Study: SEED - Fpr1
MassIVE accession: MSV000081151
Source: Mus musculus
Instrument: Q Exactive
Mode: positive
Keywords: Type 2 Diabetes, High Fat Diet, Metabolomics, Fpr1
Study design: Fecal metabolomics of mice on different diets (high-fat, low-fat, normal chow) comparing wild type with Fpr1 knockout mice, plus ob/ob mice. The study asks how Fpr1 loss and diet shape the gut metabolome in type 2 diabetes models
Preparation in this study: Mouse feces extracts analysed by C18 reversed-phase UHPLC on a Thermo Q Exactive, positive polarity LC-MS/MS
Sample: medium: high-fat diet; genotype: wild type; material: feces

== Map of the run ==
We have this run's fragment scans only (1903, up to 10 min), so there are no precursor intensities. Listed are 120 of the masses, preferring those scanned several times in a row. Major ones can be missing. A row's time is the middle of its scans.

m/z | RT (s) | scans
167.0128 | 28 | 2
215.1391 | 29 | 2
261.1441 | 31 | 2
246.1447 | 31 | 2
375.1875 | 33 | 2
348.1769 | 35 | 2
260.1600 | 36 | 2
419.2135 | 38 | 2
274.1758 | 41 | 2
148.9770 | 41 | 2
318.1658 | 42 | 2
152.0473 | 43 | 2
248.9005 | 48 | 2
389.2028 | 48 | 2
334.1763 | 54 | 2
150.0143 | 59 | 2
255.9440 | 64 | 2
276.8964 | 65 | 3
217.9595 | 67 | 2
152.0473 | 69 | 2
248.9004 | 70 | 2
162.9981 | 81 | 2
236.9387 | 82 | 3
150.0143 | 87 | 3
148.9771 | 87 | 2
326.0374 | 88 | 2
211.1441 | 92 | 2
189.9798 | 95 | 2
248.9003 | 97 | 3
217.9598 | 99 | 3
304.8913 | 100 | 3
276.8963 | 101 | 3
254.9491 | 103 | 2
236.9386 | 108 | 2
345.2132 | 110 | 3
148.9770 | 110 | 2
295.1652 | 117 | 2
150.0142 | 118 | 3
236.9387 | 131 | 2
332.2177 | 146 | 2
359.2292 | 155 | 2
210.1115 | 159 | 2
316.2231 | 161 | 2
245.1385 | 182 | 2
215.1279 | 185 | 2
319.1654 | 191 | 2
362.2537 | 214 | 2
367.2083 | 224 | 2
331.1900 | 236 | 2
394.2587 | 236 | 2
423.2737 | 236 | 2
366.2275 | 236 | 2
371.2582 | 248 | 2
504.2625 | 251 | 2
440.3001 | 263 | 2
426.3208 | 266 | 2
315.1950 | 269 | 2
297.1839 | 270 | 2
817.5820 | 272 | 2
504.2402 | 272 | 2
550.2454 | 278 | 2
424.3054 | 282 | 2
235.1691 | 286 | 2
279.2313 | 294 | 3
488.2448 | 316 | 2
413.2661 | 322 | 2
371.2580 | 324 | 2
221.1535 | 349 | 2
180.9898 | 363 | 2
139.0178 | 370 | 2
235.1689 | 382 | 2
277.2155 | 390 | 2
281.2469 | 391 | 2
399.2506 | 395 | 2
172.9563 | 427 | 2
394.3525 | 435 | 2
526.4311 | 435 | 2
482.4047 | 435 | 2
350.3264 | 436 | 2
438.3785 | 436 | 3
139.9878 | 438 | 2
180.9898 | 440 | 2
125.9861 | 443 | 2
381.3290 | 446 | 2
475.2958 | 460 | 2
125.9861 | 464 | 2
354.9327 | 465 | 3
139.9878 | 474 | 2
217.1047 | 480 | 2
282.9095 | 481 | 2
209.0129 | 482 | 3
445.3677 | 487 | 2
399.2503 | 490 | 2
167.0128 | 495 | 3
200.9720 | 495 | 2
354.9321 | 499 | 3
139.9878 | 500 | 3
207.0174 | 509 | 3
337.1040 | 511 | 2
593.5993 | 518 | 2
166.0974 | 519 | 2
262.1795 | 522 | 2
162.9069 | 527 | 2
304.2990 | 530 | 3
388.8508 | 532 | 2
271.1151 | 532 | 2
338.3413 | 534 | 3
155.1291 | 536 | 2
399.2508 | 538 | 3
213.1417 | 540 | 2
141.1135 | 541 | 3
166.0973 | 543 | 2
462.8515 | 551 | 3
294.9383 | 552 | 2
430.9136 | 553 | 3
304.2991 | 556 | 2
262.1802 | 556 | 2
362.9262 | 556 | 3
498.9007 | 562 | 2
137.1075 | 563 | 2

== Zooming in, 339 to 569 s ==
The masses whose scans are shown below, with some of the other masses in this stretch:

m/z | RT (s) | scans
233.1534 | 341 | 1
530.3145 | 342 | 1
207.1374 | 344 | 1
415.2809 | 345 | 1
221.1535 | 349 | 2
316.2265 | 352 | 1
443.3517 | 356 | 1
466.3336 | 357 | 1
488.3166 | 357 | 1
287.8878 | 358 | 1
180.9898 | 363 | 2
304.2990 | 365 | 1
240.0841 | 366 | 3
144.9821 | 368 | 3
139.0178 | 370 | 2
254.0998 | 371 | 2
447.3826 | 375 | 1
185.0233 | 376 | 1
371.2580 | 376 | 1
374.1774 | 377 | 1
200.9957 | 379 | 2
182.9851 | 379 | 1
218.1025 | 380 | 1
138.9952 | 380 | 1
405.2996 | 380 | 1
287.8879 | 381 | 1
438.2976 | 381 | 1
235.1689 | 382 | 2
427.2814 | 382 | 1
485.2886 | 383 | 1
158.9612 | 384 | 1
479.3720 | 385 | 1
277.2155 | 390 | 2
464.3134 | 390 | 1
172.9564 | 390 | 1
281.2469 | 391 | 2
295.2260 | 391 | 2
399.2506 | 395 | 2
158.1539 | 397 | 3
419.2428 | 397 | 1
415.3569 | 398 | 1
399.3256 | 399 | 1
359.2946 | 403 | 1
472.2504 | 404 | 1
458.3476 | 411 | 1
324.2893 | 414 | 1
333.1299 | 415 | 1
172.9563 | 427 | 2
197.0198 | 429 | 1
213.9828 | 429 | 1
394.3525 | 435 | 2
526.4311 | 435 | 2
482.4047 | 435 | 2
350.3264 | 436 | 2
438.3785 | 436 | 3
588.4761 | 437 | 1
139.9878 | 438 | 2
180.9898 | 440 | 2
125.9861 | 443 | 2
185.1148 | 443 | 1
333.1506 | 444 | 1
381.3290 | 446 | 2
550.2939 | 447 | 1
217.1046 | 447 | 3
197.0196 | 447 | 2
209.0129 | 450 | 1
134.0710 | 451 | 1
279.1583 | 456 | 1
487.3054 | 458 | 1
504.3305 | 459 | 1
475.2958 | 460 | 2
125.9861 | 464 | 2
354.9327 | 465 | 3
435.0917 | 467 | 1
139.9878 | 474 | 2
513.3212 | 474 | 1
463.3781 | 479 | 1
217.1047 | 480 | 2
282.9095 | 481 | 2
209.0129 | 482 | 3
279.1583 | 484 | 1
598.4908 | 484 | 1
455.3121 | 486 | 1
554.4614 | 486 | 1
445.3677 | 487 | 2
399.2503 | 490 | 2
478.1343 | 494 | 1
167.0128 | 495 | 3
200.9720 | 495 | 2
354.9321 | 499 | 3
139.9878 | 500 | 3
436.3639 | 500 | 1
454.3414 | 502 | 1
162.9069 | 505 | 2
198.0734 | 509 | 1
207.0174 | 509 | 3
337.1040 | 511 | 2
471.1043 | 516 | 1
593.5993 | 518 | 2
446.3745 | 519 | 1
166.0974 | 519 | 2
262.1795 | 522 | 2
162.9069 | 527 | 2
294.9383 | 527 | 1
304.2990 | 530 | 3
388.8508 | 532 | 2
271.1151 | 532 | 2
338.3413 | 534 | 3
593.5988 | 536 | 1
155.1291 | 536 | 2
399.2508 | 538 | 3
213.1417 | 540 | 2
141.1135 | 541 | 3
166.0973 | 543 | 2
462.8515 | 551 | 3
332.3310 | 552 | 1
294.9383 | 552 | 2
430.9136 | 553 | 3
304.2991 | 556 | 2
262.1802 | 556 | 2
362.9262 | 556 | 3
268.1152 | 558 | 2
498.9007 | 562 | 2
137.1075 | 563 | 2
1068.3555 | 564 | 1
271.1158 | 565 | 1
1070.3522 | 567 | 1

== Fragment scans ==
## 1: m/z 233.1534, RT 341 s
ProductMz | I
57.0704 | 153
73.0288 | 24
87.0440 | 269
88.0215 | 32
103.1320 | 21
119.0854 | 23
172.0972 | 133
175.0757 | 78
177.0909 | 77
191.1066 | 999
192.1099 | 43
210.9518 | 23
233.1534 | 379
Assigned ions: 191.1066 C12H15O2+, 87.0440 C4H7O2+, 57.0704 C4H9+. The ion is C15H21O2+. Estimated probability 1.00.

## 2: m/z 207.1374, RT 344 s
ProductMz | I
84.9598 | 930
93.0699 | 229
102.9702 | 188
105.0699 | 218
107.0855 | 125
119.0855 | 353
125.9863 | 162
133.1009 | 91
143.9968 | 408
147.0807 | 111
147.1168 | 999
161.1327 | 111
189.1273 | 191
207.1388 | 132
The ion is C13H19O2+. Estimated probability 1.00.

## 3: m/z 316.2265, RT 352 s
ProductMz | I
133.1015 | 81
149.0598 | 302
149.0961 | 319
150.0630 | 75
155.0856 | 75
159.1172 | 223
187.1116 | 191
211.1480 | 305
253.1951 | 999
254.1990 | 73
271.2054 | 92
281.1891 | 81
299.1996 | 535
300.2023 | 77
Peaks explained: 299.1996 C20H27O2+, 253.1951 C19H25+, 149.0961 C10H13O+. The ion is C20H30NO2+. Estimated probability 1.00.

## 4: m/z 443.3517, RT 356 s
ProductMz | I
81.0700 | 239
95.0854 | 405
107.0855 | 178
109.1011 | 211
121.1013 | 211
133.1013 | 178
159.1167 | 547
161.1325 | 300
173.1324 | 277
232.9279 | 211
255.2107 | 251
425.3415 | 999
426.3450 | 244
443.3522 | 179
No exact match. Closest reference: 7alpha-Hydroxycholesterol, CC(C)CCCC(C)C1CCC2C3C(O)C=C4CC(O)CCC4(C)C3CCC12C ([M+H-H2O]+ 385.3465), shifted by +58.0055 (+C2H2O2). (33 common, 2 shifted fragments) That gives C29H47O3+. The link is tentative.

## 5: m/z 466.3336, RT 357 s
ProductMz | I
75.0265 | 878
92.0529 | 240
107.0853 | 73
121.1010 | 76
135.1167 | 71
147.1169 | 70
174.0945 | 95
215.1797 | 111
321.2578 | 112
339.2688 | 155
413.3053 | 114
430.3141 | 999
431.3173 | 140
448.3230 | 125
Likely formula C27H47NO3S ([M+H]+, ion C27H48NO3S+). Estimated probability 0.98. Class: Steroids and steroid derivatives.
Structure candidates for C27H47NO3S [M+H]+, most likely first: CSCCNC(=O)CCC(C)C1CCC2C3CCC4CC(O)CCC4(C)C3CC(O)C12C 43%; CSCCNC(=O)CCC(C)C1CCC2C3C(O)CC4CC(O)CCC4(C)C3CCC12C 19%; none of these 38%

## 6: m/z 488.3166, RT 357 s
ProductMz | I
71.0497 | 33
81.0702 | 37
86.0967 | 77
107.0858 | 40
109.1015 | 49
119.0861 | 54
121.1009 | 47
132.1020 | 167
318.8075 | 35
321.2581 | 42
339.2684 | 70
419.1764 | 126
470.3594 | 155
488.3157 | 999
Appears at about the same time as scan 5, and the two masses fit one molecule, C27H47NO3S, as [M+H]+ there and [M+Na]+ here. Tentatively CSCCNC(=O)CCC(C)C1CCC2C3CCC4CC(O)CCC4(C)C3CC(O)C12C or a related isomer (C27H47NO3S, [M+Na]+). Estimated probability 0.52. Class: Steroids and steroid derivatives. This ion alone may not settle the call.

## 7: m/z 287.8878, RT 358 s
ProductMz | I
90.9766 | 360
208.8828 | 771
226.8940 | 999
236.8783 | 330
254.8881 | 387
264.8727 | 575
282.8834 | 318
Reads as inorganic or metal-containing ion. Estimated probability 0.80.

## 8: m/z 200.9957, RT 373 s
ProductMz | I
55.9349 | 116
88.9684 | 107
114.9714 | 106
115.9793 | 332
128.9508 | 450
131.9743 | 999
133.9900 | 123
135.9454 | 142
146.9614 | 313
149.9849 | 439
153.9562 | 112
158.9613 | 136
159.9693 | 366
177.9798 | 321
Reads as inorganic or metal-containing ion. Estimated probability 0.80.

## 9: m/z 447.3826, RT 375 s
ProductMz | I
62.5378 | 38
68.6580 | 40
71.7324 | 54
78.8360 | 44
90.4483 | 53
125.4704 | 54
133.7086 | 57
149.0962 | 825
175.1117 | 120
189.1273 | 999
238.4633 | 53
The ion is C29H51O3+. This ion alone may not settle the call. Estimated probability 0.92.

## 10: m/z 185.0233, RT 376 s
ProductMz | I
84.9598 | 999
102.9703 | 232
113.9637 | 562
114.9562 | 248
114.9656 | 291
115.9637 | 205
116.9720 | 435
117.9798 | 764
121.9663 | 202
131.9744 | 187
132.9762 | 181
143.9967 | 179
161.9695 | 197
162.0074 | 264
Reads as inorganic or metal-containing ion. Estimated probability 0.80.

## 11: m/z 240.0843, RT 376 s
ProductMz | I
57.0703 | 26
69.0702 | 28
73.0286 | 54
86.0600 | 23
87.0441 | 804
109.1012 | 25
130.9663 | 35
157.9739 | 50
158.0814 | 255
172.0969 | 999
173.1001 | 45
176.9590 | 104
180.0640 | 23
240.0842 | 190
Best ion formula, uncertain: C9H15NNaO5+. This ion alone may not settle the call. Estimated probability 0.65.

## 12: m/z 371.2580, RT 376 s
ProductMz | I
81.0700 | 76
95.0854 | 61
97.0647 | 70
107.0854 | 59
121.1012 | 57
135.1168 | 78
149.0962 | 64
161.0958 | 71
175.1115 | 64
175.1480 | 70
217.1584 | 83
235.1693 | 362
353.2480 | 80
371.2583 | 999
Losses from the precursor: H2O to 353.2480. Likely 3-oxochola-4,6-dien-24-oate, CC(CCC(=O)O)C1CCC2C3C=CC4=CC(=O)CCC4(C)C3CCC12C (C24H34O3, [M+H]+). Estimated probability 0.85. Class: Steroids and steroid derivatives.
Structure candidates for C24H34O3 [M+H]+, most likely first: 3-oxochola-4,6-dien-24-oate, CC(CCC(=O)O)C1CCC2C3C=CC4=CC(=O)CCC4(C)C3CCC12C 85%; C=CCC1CC2=CC(=O)CCC2(C)C2CCC3(C)C(CC(=O)O)CCC3C12 3%; none of these 12%

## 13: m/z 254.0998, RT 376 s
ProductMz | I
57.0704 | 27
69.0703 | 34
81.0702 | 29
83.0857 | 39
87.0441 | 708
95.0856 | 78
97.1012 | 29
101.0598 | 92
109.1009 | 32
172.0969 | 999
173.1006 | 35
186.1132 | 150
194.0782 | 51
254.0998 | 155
Tentatively 2-[acetyl(2-acetyloxyethyl)amino]ethyl acetate, CC(=O)OCCN(CCOC(C)=O)C(C)=O (C10H17NO5, [M+Na]+). Estimated probability 0.64. Class: Carboxylic acids and derivatives.
Structure candidates for C10H17NO5 [M+Na]+, most likely first: 2-[acetyl(2-acetyloxyethyl)amino]ethyl acetate, CC(=O)OCCN(CCOC(C)=O)C(C)=O 64%; none of these 36%

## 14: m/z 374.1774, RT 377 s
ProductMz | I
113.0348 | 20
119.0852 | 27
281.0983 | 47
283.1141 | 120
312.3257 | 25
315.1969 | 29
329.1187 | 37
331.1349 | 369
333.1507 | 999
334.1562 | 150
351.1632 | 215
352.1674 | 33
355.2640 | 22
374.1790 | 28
Reads as metal adduct ion. Estimated probability 0.58.

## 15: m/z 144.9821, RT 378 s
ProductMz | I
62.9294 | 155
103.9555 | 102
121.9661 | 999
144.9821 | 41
Reads as inorganic or metal-containing ion. Estimated probability 0.80.

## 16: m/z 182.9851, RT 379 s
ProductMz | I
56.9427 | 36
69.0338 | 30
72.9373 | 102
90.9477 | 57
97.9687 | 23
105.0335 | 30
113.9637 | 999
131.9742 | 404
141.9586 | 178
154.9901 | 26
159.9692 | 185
Reads as inorganic or metal-containing ion. Estimated probability 0.80.

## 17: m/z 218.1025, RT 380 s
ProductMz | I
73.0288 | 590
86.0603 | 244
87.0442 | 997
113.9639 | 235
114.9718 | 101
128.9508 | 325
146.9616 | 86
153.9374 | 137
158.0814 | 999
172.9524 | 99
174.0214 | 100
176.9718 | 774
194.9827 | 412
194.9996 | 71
Losses from the precursor: C2H4O2 to 158.0814, C5H8O4 to 86.0603. Best ion formula, uncertain: C9H16NO5+. The call may need more than this one scan. Estimated probability 0.74.

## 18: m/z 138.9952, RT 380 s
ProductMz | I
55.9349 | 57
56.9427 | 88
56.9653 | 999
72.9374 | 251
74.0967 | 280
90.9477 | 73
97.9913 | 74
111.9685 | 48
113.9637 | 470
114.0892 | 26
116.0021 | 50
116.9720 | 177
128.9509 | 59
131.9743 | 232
Reads as inorganic or metal-containing ion. Estimated probability 0.80.

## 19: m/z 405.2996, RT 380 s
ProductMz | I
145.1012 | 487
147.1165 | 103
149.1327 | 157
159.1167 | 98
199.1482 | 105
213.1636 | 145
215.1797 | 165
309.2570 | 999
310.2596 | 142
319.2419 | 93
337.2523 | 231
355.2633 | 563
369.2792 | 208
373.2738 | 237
Assigned ions: 373.2738 C24H37O3+, 369.2792 C25H37O2+, 355.2633 C24H35O2+, 337.2523 C24H33O+, 309.2570 C23H33+, 145.1012 C11H13+. [M+H]+ of methyl (3alpha)-3-hydroxy-12-oxocholan-24-oate (C25H40O4); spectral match. COC(=O)CCC(C)C1CCC2C3CCC4CC(O)CCC4(C)C3CC(=O)C12C

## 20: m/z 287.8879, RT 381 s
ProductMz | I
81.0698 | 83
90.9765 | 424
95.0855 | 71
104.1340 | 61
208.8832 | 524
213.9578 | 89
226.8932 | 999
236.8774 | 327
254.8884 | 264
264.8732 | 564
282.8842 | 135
Reads as inorganic or metal-containing ion. Estimated probability 0.80.

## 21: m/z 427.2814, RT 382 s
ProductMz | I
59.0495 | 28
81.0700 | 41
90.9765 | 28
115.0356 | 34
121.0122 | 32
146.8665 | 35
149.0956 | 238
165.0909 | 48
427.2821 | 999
Appears at about the same time as scan 19, and together they fit one molecule, C25H40O4, as [M+H]+ there and [M+Na]+ here. The ion is then C25H40NaO4+.

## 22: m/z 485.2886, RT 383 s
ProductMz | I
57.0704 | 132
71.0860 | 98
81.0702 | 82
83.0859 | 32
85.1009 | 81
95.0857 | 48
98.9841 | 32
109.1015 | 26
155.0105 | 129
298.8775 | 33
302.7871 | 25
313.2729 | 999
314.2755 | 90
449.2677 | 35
Peaks explained: 313.2729 C19H37O3+, 155.0105 C3H8O5P+, 57.0704 C4H9+. Tentatively the lipid LPG 16:0 (C22H45O9P, [M+H]+). Estimated probability 0.68.

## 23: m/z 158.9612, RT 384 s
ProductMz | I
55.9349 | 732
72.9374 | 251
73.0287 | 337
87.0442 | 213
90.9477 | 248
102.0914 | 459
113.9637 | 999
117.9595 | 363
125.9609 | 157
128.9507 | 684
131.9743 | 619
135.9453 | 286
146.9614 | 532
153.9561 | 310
Reads as inorganic or metal-containing ion. Estimated probability 0.80.

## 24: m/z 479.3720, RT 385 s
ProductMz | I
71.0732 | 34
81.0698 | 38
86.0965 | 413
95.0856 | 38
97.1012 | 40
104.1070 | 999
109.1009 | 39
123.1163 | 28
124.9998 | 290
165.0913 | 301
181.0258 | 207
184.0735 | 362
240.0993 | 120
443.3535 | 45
By mass alone: 165.0913 C10H13O2+, 104.1070 C5H14NO+, 86.0965 C5H12N+. Commonly read as 104.1070 (choline), though other structures fit.

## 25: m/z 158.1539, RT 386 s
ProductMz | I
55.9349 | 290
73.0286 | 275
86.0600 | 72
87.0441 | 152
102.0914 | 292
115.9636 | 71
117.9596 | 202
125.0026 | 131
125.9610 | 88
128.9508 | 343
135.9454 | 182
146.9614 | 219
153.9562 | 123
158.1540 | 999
Losses from the precursor: C4H8 to 102.0914. Likely formula C9H19NO ([M+H]+, ion C9H20NO+). Much of the strong signal is not assigned to this ion.

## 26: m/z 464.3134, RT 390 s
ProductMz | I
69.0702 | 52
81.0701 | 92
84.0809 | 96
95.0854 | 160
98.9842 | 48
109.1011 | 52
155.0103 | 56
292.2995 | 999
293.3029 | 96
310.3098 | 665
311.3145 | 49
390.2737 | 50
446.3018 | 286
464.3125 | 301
Likely formula C23H46NO6P ([M+H]+, ion C23H47NO6P+). Estimated probability 0.98. Class: Glycerophospholipids.
Structure candidates for C23H46NO6P [M+H]+, most likely first: CCCCCC=CCC=CCCCCCCCCNCCOP(=O)(O)OCC(O)CO (in silico) 13%; none of these 87%

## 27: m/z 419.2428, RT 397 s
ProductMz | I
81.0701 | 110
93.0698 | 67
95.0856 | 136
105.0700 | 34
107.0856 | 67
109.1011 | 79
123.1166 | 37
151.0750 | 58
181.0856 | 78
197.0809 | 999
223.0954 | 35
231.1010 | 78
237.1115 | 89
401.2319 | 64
Assigned ions: 237.1115 C13H17O4+, 197.0809 C10H13O4+, 95.0856 C7H11+, 81.0701 C6H9+. The ion is C24H35O6+. Estimated probability 0.99. Class: Prenol lipids.

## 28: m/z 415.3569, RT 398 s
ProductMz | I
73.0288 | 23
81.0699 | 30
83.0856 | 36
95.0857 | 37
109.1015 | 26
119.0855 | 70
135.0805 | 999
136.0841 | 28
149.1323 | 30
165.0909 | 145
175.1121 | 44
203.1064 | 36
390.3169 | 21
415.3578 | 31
The ion is C28H47O2+. Estimated probability 0.91.

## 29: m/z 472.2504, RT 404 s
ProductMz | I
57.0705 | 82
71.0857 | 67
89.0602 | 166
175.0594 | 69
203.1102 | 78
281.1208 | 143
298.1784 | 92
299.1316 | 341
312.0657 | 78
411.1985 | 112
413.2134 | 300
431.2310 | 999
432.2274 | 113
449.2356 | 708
By mass alone: 89.0602 C4H9O2+, 71.0857 C5H11+, 57.0705 C4H9+. Commonly read as 89.0602 (polyethylene glycol unit), though other structures fit.

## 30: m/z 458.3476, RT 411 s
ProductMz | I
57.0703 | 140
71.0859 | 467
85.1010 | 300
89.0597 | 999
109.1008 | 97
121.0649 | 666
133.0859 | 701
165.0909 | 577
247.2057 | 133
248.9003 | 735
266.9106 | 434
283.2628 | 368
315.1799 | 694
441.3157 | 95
Assigned ions: 315.1799 C16H27O6+, 165.0909 C10H13O2+, 121.0649 C8H9O+, 71.0859 C5H11+. Likely formula C25H44O6 ([M+NH4]+, ion C25H48NO6+). Estimated probability 0.99.

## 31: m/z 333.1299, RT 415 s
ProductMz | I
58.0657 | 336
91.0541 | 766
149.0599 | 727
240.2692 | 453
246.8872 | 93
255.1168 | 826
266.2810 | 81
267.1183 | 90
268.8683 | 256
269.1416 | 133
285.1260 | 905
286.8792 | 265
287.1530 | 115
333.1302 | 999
Losses from the precursor: CH4S to 285.1260. By mass alone: 91.0541 C7H7+, 58.0657 C3H8N+. Commonly read as 91.0541 (benzyl or tropylium), though other structures fit. Candidate ion formulas, none certain: C14H25N2O3S2+ 0.11.

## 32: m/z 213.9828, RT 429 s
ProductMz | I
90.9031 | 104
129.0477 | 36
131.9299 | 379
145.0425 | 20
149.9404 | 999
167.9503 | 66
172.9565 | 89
Reads as inorganic or metal-containing ion. Estimated probability 0.80.

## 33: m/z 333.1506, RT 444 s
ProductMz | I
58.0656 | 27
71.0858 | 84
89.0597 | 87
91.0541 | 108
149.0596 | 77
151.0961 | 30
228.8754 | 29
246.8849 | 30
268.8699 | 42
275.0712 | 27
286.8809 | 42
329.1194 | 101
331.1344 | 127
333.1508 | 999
By mass alone: 91.0541 C7H7+, 89.0597 C4H9O2+, 71.0858 C5H11+, 58.0656 C3H8N+. Commonly read as 91.0541 (benzyl or tropylium), 89.0597 (polyethylene glycol unit), though other structures fit.

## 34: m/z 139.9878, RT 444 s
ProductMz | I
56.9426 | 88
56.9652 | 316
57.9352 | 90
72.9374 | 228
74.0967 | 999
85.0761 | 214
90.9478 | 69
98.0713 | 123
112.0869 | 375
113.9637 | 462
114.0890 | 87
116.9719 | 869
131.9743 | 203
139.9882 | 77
Reads as inorganic or metal-containing ion. A better scan would help confirm this. Estimated probability 0.78.

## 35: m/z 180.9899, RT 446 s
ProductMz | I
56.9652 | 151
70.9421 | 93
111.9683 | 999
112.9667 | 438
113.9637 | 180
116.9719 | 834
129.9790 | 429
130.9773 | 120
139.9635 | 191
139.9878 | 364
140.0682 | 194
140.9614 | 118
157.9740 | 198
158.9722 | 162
Reads as inorganic or metal-containing ion. Estimated probability 0.80.

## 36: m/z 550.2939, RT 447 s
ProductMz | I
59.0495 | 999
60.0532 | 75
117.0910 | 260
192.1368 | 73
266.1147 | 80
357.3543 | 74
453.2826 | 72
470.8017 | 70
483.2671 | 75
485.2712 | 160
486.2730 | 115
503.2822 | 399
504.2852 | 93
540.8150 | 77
By mass alone: 117.0910 C6H13O2+, 59.0495 C3H7O+.

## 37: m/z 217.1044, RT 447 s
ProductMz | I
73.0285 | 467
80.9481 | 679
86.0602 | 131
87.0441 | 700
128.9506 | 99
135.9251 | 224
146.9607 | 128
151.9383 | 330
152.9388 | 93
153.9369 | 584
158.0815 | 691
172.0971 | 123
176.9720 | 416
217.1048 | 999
By mass alone: 172.0971 C8H14NO3+, 158.0815 C7H12NO3+, 86.0602 C4H8NO+.

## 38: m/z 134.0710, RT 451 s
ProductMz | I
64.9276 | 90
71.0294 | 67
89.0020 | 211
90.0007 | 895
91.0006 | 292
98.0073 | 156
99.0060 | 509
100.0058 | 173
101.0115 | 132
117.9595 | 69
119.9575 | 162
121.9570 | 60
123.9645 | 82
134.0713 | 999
Best ion formula, uncertain: C7H8N3+. May be an in-source fragment. Much of the strong signal is not assigned to this ion.

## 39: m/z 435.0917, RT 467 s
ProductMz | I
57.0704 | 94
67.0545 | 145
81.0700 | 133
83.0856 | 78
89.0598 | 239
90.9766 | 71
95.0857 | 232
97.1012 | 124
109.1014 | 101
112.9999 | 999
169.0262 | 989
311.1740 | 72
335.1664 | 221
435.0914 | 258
By mass alone: 97.1012 C7H13+, 95.0857 C7H11+, 89.0598 C4H9O2+, 81.0700 C6H9+, 67.0545 C5H7+. Commonly read as 89.0598 (polyethylene glycol unit), though other structures fit. Candidate ion formulas, none certain: C12H25N2O11P2+ 0.11.

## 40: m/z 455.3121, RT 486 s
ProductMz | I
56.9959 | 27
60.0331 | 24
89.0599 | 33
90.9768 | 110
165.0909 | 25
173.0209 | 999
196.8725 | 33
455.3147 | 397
Candidate ion formulas, none certain: C22H48O7P+ 0.12.

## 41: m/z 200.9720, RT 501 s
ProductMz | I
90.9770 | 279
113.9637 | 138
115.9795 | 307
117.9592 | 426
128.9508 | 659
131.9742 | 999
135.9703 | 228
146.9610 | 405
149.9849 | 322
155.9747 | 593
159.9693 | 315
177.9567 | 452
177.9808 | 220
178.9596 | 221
Probably not a sample metabolite as such: iron adduct ion, FeC5H7NO4+. A better scan would help confirm this. Estimated probability 0.95.

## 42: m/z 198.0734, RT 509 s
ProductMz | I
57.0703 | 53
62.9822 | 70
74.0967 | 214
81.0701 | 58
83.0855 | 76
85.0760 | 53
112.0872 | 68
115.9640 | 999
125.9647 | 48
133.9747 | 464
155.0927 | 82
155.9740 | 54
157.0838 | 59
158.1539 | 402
By mass alone: 74.0967 C4H12N+, 57.0703 C4H9+.

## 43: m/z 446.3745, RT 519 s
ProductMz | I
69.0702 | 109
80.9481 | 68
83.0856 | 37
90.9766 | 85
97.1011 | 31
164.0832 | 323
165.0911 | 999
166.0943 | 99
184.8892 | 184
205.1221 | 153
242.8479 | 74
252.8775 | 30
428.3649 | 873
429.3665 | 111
Losses from the precursor: H2O to 428.3649. By mass alone: 69.0702 C5H9+. Candidate ion formulas, none certain: C27H48N3O2+ 0.89. Top candidate: [M+H]+ of C27H47N3O2.

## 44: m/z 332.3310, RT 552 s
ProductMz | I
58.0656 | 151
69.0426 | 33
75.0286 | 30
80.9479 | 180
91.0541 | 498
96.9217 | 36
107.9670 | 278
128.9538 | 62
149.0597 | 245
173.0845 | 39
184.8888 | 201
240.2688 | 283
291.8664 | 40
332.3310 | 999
[M]+ of C23H42N: Benzyl-dimethyl-tetradecylammonium, CCCCCCCCCCCCCC[N+](C)(C)Cc1ccccc1, or an isomer much like it.

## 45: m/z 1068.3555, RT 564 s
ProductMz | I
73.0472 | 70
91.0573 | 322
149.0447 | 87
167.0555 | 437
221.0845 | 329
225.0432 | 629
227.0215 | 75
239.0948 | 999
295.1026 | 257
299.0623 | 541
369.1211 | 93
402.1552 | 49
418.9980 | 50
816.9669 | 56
Reads as siloxane background ion. Estimated probability 0.95.

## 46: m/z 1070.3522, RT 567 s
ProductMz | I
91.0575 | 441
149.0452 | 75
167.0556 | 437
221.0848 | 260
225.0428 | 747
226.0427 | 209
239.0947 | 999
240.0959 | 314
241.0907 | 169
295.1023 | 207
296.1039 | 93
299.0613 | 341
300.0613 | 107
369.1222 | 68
Reads as siloxane background ion. Estimated probability 0.95.

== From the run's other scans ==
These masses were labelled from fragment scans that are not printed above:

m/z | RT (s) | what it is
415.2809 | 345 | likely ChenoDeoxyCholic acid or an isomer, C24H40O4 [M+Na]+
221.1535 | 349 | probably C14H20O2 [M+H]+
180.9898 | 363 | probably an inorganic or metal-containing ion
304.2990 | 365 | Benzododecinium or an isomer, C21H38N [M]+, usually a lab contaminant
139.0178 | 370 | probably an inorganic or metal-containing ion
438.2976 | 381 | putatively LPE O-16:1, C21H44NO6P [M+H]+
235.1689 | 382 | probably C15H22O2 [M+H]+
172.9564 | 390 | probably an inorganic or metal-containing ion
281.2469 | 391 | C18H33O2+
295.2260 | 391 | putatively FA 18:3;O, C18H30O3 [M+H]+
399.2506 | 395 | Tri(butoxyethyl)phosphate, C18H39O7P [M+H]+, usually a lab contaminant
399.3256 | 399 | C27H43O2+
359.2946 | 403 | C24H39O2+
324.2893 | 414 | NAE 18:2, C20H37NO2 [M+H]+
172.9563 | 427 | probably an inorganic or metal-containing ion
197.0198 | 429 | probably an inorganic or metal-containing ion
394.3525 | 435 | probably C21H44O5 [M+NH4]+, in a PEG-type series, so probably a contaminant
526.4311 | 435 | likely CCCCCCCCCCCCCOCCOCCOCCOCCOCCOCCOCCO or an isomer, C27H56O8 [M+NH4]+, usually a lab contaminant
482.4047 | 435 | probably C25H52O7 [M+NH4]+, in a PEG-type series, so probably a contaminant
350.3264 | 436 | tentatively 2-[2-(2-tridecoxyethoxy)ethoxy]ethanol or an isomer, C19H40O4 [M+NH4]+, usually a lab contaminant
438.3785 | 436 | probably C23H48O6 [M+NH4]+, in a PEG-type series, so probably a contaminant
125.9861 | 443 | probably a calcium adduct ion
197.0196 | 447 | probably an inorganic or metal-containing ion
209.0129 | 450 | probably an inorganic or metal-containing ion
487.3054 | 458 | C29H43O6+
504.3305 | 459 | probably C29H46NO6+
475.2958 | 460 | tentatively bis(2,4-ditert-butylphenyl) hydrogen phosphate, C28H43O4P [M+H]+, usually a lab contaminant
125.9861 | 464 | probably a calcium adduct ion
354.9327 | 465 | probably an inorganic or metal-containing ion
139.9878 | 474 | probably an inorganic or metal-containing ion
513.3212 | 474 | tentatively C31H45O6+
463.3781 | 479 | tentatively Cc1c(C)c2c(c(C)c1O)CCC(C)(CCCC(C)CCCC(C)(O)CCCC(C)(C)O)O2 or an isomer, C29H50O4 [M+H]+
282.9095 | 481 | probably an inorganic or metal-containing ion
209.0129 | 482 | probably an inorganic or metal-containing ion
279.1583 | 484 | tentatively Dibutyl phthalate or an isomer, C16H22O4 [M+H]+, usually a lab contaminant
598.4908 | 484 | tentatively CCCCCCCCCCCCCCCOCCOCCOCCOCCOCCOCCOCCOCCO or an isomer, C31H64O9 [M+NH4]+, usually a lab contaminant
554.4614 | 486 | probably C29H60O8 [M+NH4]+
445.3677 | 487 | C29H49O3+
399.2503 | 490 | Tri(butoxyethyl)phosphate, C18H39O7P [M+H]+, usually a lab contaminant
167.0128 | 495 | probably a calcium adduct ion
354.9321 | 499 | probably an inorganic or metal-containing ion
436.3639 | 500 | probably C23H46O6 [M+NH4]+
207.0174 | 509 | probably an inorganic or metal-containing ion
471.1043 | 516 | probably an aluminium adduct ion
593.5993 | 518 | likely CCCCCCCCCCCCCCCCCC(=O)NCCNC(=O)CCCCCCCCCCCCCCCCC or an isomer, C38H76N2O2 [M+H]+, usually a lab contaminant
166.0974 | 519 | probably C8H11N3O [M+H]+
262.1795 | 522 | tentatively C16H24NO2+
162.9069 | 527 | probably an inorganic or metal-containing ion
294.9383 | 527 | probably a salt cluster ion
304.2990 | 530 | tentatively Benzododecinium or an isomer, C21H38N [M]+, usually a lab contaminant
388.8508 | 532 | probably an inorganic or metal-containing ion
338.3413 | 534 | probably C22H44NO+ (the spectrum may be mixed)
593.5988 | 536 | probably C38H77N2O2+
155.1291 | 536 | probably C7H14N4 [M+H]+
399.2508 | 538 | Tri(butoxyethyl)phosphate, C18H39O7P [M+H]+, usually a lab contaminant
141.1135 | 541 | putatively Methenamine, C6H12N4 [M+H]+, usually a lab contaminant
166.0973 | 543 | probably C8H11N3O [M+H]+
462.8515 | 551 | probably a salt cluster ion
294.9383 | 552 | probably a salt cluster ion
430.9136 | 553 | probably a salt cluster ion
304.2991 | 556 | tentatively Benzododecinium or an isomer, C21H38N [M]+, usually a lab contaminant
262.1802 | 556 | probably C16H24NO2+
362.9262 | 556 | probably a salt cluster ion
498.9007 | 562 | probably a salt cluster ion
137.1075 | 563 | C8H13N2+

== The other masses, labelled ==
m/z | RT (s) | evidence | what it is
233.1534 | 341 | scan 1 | C15H21O2+
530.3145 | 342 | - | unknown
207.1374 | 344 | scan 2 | C13H19O2+
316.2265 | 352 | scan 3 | C20H30NO2+
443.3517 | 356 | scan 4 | C29H47O3+
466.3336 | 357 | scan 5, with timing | probably [M+H]+ of the molecule that gives 488.3166 (C27H47NO3S)
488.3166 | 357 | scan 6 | tentatively CSCCNC(=O)CCC(C)C1CCC2C3CCC4CC(O)CCC4(C)C3CC(O)C12C or an isomer, C27H47NO3S [M+Na]+
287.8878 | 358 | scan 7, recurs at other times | probably an inorganic or metal-containing ion (perhaps background, or a peak's tail)
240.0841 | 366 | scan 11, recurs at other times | tentatively C9H15NNaO5+ (perhaps background, or a peak's tail)
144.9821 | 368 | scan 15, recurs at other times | probably an inorganic or metal-containing ion (perhaps background, or a peak's tail)
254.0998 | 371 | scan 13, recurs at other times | tentatively 2-[acetyl(2-acetyloxyethyl)amino]ethyl acetate, C10H17NO5 [M+Na]+, usually a lab contaminant (perhaps background, or a peak's tail)
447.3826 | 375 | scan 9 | probably C29H51O3+
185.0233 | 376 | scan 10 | probably an inorganic or metal-containing ion
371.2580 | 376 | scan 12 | likely 3-oxochola-4,6-dien-24-oate, C24H34O3 [M+H]+
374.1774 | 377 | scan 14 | probably a metal adduct ion
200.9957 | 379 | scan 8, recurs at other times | probably an inorganic or metal-containing ion (perhaps background, or a peak's tail)
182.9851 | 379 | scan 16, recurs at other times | probably an inorganic or metal-containing ion (perhaps background, or a peak's tail)
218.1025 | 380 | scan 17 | tentatively C9H16NO5+
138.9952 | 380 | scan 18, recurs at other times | probably an inorganic or metal-containing ion (perhaps background, or a peak's tail)
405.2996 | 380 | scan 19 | putatively methyl (3alpha)-3-hydroxy-12-oxocholan-24-oate, C25H40O4 [M+H]+
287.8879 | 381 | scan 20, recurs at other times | probably an inorganic or metal-containing ion (perhaps background, or a peak's tail)
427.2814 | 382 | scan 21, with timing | probably [M+Na]+ of the molecule that gives 405.2996 (C25H40O4)
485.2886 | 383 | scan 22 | tentatively LPG 16:0, C22H45O9P [M+H]+
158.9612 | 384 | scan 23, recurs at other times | probably an inorganic or metal-containing ion (perhaps background, or a peak's tail)
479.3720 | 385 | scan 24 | unknown
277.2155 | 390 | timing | probably [M+H-H2O]+ of the molecule that gives 295.2260 (putatively FA 18:3;O)
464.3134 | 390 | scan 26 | probably C23H46NO6P [M+H]+
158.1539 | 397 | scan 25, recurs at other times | probably C9H19NO [M+H]+ (the spectrum may be mixed) (perhaps background, or a peak's tail)
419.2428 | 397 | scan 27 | C24H35O6+
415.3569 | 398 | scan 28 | C28H47O2+
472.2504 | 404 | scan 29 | unknown
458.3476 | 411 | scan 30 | probably C25H44O6 [M+NH4]+
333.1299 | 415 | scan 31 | unknown
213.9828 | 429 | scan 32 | probably an inorganic or metal-containing ion
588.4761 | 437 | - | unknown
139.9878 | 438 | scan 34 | probably an inorganic or metal-containing ion
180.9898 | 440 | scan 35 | probably an inorganic or metal-containing ion
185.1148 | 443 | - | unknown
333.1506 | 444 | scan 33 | unknown
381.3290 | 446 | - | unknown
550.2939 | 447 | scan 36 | unknown
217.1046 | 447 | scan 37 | unknown
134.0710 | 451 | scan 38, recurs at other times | tentatively C7H8N3+ (the spectrum may be mixed) (perhaps background, or a peak's tail)
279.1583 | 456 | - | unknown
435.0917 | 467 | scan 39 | unknown
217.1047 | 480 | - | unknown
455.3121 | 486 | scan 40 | unknown
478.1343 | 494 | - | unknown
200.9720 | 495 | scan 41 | probably an iron adduct ion
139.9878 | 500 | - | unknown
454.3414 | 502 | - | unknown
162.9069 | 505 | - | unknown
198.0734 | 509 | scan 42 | unknown
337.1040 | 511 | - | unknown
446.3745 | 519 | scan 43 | unknown
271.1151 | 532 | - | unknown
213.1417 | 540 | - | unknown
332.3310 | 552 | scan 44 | likely Benzyl-dimethyl-tetradecylammonium or an isomer, C23H42N [M]+, usually a lab contaminant
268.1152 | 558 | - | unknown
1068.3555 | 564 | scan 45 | probably a siloxane background ion
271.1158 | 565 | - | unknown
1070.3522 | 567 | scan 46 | probably a siloxane background ion

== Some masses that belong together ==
- At 357 s, 2 masses probably come from one molecule, tentatively CSCCNC(=O)CCC(C)C1CCC2C3CCC4CC(O)CCC4(C)C3CC(O)C12C or an isomer (C27H47NO3S): 488.3166 [M+Na]+ and 466.3336 [M+H]+.
- At 380 s, 2 masses probably come from one molecule, putatively methyl (3alpha)-3-hydroxy-12-oxocholan-24-oate (C25H40O4): 405.2996 [M+H]+ and 427.2814 [M+Na]+.
- At 391 s, 2 masses probably come from one molecule, putatively FA 18:3;O (C18H30O3): 295.2260 [M+H]+ and 277.2155 [M+H-H2O]+.